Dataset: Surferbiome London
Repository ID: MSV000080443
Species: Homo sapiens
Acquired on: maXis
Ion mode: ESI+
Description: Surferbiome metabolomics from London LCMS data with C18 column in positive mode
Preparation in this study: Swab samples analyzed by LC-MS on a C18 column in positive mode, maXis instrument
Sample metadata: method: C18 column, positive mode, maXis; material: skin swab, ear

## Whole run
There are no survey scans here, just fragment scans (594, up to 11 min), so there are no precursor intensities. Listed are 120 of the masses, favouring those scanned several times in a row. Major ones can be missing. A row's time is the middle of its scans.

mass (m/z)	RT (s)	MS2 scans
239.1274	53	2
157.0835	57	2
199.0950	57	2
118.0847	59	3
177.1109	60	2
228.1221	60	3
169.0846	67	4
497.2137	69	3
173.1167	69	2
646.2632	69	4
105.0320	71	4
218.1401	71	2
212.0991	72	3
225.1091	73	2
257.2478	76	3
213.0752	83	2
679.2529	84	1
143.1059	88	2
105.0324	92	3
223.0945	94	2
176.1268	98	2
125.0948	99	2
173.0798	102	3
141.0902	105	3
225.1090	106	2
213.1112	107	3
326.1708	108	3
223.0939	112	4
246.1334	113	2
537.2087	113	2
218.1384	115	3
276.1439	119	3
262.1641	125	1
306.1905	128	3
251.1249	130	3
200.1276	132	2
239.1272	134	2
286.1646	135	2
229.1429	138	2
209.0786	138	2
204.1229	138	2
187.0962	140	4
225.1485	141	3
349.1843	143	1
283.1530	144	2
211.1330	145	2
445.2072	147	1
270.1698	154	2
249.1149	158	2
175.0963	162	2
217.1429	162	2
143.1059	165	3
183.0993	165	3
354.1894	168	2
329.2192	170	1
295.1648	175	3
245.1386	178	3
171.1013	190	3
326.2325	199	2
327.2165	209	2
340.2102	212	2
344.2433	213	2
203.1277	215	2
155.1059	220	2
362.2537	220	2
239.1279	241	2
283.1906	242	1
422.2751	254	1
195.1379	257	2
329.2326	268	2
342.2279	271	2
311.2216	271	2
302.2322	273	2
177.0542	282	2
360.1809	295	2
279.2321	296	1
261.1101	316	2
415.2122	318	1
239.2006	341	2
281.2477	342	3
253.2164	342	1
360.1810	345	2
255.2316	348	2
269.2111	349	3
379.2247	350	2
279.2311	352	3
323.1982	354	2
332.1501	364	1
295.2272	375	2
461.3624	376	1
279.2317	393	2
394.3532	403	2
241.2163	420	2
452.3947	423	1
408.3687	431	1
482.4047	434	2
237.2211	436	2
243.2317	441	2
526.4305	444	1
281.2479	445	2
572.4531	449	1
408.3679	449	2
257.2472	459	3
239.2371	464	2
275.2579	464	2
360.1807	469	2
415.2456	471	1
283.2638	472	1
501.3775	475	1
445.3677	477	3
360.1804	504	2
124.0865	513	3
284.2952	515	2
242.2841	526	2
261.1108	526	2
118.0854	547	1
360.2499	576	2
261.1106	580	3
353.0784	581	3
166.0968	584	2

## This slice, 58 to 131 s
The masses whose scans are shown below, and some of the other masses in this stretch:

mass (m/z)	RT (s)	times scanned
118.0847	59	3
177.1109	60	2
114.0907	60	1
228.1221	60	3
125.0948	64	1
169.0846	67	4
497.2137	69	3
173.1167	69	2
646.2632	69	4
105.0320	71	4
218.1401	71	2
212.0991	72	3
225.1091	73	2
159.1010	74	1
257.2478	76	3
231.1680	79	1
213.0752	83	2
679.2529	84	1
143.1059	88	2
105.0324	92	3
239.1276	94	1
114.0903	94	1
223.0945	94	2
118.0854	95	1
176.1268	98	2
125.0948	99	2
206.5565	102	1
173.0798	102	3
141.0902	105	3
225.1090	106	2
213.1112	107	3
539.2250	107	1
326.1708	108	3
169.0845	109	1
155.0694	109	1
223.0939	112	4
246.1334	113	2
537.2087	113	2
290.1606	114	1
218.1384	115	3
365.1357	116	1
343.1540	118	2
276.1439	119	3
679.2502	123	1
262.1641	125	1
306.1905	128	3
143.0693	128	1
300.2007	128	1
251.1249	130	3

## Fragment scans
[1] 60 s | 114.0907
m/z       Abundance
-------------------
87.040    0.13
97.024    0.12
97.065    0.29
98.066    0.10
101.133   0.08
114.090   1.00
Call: Tentative composition C6H12NO+. This scan alone may not settle the call.

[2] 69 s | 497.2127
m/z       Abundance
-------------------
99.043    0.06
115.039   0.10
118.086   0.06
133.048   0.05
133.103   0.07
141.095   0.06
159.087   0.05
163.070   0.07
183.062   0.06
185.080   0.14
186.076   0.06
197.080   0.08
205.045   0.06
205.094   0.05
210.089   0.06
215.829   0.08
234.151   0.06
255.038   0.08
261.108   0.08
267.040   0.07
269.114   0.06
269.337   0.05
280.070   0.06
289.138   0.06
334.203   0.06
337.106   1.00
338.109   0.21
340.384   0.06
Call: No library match. No confident formula. Fragments with one fitting formula: 118.086 C5H12NO2+, 115.039 C5H7O3+.

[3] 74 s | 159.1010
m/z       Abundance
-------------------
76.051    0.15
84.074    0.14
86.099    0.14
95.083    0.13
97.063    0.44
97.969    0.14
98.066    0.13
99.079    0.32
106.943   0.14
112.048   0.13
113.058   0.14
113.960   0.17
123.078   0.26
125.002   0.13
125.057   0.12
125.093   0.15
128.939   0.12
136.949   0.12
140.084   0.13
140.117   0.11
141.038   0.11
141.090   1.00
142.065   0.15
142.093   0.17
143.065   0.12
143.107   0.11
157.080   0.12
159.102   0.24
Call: Tentative composition C8H15O3+. Some main peaks are unassigned, so the spectrum may be mixed.

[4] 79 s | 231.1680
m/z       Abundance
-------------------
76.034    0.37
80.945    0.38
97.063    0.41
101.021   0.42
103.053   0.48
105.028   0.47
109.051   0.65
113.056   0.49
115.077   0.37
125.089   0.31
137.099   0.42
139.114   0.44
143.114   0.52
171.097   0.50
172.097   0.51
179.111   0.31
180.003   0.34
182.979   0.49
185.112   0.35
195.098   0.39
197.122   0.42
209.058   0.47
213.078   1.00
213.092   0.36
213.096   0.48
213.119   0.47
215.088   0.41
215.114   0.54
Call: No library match. No confident formula.

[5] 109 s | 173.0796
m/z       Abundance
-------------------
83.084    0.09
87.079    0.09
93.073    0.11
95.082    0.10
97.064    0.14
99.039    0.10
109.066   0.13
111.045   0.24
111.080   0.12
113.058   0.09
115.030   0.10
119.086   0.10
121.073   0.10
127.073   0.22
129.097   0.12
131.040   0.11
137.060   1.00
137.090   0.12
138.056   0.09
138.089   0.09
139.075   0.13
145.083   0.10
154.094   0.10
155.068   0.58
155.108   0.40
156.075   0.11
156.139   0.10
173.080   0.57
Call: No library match. No confident formula. Losses from the precursor: H2O to 155.068, CH2O2 to 127.073. Fragments with one fitting formula: 111.045 C6H7O2+.

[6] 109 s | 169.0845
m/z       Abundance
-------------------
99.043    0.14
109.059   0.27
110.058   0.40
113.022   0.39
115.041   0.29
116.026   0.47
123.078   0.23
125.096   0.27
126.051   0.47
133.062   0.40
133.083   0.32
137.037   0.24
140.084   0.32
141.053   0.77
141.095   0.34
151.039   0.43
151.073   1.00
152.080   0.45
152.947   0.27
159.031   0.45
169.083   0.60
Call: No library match. No confident formula. Losses from the precursor: H2O to 151.073, C2H4 to 141.053, 2 H2O to 133.062, C4H8 to 113.022. Fragments with one fitting formula: 125.096 C8H13O+.

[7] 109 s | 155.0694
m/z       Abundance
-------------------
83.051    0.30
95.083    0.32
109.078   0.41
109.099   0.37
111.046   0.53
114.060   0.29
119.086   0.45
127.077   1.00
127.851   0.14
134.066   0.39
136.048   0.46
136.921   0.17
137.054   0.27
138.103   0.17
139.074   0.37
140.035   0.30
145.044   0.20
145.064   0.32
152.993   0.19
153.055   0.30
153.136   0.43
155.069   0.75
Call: Tentative composition C8H11O3+. This scan alone may not settle the call. Some main peaks are unassigned, so the spectrum may be mixed.

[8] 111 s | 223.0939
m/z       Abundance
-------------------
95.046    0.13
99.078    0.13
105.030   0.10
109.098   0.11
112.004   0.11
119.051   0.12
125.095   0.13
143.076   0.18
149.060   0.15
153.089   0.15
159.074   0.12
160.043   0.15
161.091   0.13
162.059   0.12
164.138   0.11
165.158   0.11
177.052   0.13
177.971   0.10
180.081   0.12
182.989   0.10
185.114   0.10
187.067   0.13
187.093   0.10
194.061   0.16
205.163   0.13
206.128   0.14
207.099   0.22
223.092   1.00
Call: Tentative composition C10H16NaO4+.

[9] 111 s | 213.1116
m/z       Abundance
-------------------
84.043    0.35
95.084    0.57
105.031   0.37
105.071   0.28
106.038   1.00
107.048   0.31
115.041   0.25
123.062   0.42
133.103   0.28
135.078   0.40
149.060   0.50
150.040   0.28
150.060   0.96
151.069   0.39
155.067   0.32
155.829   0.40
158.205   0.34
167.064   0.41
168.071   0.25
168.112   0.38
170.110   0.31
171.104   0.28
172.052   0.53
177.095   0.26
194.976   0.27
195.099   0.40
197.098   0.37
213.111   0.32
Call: Tentative composition C11H17O4+. This scan alone may not settle the call. Some main peaks are unassigned, so the spectrum may be mixed.

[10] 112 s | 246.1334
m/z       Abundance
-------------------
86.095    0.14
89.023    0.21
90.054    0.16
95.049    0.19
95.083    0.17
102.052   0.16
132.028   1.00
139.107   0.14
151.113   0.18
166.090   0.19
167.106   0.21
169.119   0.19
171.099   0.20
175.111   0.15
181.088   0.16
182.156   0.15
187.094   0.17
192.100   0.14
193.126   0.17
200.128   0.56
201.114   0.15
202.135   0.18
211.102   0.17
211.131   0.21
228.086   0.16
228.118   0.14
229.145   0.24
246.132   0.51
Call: Likely formula C11H19NO5 ([M+H]+, ion C11H20NO5+).

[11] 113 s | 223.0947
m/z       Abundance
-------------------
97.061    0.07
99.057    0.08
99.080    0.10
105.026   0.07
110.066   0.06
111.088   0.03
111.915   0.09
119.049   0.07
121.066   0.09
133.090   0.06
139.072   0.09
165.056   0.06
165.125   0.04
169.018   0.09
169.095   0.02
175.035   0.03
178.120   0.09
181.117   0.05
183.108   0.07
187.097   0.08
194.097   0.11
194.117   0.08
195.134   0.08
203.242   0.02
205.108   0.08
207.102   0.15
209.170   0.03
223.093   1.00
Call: Tentative composition C10H16NaO4+. This scan alone may not settle the call.

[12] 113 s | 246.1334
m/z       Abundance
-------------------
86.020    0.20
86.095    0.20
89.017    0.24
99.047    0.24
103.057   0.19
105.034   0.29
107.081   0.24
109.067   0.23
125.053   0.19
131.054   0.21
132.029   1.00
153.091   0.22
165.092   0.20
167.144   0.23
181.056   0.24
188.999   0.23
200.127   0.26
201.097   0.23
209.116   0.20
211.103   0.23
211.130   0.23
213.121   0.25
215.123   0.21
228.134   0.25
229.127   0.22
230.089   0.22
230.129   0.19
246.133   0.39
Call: Tentative composition C11H20NO5+. Some main peaks are unassigned, so the spectrum may be mixed.

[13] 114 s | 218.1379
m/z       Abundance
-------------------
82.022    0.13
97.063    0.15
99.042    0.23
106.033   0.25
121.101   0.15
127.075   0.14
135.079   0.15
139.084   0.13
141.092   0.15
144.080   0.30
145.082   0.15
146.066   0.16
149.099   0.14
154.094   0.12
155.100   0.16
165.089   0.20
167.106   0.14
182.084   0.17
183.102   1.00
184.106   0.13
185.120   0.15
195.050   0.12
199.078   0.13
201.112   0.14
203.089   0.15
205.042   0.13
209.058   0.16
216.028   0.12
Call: Tentative composition C10H20NO4+. Some main peaks are unassigned, so the spectrum may be mixed.

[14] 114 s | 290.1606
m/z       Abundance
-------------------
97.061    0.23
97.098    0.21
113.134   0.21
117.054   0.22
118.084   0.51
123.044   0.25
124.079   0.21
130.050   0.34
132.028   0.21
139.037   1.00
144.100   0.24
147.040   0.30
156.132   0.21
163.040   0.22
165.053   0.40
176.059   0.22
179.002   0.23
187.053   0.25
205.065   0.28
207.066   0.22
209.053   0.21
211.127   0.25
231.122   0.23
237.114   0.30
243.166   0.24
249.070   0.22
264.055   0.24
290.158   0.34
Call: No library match. No confident formula. Fragments with one fitting formula: 130.050 C5H8NO3+, 117.054 C5H9O3+.

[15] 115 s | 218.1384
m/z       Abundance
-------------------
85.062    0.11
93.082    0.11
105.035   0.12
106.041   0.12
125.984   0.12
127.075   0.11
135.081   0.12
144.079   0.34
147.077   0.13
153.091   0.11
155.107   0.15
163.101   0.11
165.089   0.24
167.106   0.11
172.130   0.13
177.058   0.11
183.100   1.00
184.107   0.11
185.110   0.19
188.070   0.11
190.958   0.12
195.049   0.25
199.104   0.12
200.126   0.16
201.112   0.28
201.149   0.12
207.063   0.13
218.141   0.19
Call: The ion is C10H20NO4+.

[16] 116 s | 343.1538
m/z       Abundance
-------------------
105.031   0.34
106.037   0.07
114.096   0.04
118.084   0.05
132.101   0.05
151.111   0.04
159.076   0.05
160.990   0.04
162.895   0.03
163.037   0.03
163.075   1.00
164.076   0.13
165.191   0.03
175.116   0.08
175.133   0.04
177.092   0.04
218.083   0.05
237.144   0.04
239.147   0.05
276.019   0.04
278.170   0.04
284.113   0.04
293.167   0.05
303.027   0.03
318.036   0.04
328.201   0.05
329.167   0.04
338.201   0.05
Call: Tentatively Di(propylene glycol) dibenzoate, CC(COCC(C)OC(=O)c1ccccc1)OC(=O)c1ccccc1 (C20H22O5, [M+H]+). Estimated probability 0.52. Likely class: Benzene and substituted derivatives.
Fragment ions:
151.111: C10H15O+
163.075: C10H11O2+
Chance of each structure for C20H22O5 [M+H]+:
Di(propylene glycol) dibenzoate, CC(COCC(C)OC(=O)c1ccccc1)OC(=O)c1ccccc1 0.52
2-(2-benzoyloxypropoxy)propyl benzoate, CC(COC(=O)c1ccccc1)OCC(C)OC(=O)c1ccccc1 0.10
3-(3-benzoyloxypropoxy)propyl benzoate, O=C(OCCCOCCCOC(=O)c1ccccc1)c1ccccc1 0.05
none of these 0.33

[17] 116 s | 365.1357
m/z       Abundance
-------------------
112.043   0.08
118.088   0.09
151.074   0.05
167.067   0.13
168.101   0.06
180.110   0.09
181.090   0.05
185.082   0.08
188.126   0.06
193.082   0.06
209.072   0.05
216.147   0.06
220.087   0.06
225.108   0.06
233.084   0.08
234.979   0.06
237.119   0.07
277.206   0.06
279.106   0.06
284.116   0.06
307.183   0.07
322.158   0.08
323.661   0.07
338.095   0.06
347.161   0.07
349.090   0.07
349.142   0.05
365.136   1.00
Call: The ion is C20H22NaO5+. This ion alone may not settle the call.

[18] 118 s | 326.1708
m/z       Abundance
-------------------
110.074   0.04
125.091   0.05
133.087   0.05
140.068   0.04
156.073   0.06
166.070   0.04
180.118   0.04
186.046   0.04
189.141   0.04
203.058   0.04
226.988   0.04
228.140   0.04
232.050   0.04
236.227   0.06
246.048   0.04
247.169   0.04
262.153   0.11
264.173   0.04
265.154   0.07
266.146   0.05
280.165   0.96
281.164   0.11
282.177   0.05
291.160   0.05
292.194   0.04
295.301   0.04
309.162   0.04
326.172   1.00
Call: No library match. Formula candidates: C15H24N3O5+ 0.13. Losses from the precursor: CH2O2 to 280.165, CH2O2 + H2O to 262.153.

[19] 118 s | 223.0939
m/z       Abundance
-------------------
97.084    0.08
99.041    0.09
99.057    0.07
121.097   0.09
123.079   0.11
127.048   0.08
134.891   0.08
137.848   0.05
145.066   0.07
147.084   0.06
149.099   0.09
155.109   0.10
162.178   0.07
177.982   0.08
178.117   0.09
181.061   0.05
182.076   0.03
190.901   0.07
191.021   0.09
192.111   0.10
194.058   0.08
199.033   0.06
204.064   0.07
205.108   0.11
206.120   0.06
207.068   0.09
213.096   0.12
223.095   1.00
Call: Tentative composition C10H16NaO4+. This scan alone may not settle the call.

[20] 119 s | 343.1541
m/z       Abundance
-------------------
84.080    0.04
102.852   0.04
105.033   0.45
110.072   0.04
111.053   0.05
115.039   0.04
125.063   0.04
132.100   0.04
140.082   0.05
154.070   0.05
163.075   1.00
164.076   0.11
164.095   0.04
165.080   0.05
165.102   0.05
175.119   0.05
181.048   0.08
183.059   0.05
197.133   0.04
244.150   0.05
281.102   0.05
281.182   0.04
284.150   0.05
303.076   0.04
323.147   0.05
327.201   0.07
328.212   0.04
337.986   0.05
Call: [M+H]+ of C20H22O5; probably Di(propylene glycol) dibenzoate, CC(COCC(C)OC(=O)c1ccccc1)OC(=O)c1ccccc1 or a near isomer. Estimated probability 0.75. Likely class: Benzene and substituted derivatives.
Fragment ions:
105.033: C7H5O+
115.039: C5H7O3+
163.075: C10H11O2+
181.048: C9H9O4+
Chance of each structure for C20H22O5 [M+H]+:
Di(propylene glycol) dibenzoate, CC(COCC(C)OC(=O)c1ccccc1)OC(=O)c1ccccc1 0.49
2-(2-benzoyloxypropoxy)propyl benzoate, CC(COC(=O)c1ccccc1)OCC(C)OC(=O)c1ccccc1 0.10
3-(3-benzoyloxypropoxy)propyl benzoate, O=C(OCCCOCCCOC(=O)c1ccccc1)c1ccccc1 0.07
none of these 0.34

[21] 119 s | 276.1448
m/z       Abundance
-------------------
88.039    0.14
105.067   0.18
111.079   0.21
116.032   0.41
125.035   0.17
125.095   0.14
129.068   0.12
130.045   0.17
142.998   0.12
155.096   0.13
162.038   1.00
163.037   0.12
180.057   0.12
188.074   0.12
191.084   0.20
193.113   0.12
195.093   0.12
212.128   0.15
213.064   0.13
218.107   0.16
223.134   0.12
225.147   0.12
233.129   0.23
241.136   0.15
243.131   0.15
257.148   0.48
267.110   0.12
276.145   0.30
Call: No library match. No confident formula. Losses from the precursor: CH2O2 + H2O to 212.128. Fragments with one fitting formula: 88.039 C3H6NO2+.

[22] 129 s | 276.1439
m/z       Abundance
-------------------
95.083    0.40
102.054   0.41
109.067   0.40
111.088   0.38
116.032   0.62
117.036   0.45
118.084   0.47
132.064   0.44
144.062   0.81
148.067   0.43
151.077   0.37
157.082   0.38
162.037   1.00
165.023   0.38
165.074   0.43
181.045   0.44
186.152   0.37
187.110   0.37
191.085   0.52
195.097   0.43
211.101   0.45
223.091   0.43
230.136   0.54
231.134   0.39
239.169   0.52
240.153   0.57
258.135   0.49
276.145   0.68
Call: Tentative composition C12H22NO6+. This spectrum alone may not be enough to confirm it. Some main peaks are unassigned, so the spectrum may be mixed.

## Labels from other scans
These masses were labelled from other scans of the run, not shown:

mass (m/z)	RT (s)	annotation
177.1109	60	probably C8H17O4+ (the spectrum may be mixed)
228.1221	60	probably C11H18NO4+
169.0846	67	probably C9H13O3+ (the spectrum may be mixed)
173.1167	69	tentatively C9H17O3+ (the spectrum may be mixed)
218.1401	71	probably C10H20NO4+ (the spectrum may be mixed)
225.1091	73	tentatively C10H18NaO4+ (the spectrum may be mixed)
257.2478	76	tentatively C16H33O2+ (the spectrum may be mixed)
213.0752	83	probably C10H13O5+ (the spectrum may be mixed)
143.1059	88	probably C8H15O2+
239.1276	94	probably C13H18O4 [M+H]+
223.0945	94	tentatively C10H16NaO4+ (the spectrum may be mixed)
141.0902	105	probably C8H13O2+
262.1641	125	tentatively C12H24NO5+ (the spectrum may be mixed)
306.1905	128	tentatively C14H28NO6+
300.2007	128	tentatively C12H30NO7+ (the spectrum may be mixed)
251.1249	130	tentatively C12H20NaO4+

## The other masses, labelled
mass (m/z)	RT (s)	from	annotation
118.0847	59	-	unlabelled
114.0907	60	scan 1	tentatively C6H12NO+
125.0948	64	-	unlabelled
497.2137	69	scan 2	unlabelled
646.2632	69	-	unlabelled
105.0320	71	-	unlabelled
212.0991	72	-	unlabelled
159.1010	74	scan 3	tentatively C8H15O3+ (the spectrum may be mixed)
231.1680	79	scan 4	unlabelled
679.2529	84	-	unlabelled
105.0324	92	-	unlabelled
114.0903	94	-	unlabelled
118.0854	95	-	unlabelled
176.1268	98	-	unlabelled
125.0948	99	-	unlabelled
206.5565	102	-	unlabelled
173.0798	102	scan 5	unlabelled
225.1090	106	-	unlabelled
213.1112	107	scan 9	tentatively C11H17O4+ (the spectrum may be mixed)
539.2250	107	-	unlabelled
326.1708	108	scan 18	unlabelled
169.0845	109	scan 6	unlabelled
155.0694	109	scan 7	tentatively C8H11O3+ (the spectrum may be mixed)
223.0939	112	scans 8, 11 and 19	tentatively C10H16NaO4+
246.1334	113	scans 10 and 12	probably C11H19NO5 [M+H]+
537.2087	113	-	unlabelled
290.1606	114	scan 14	unlabelled
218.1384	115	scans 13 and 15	tentatively C10H20NO4+ (the spectrum may be mixed)
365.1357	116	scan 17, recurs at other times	probably C20H22NaO5+ (perhaps background, or a peak's tail)
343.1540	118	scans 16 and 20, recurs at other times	likely Di(propylene glycol) dibenzoate or an isomer, C20H22O5 [M+H]+, usually a lab contaminant (perhaps background, or a peak's tail)
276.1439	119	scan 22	tentatively C12H22NO6+ (the spectrum may be mixed)
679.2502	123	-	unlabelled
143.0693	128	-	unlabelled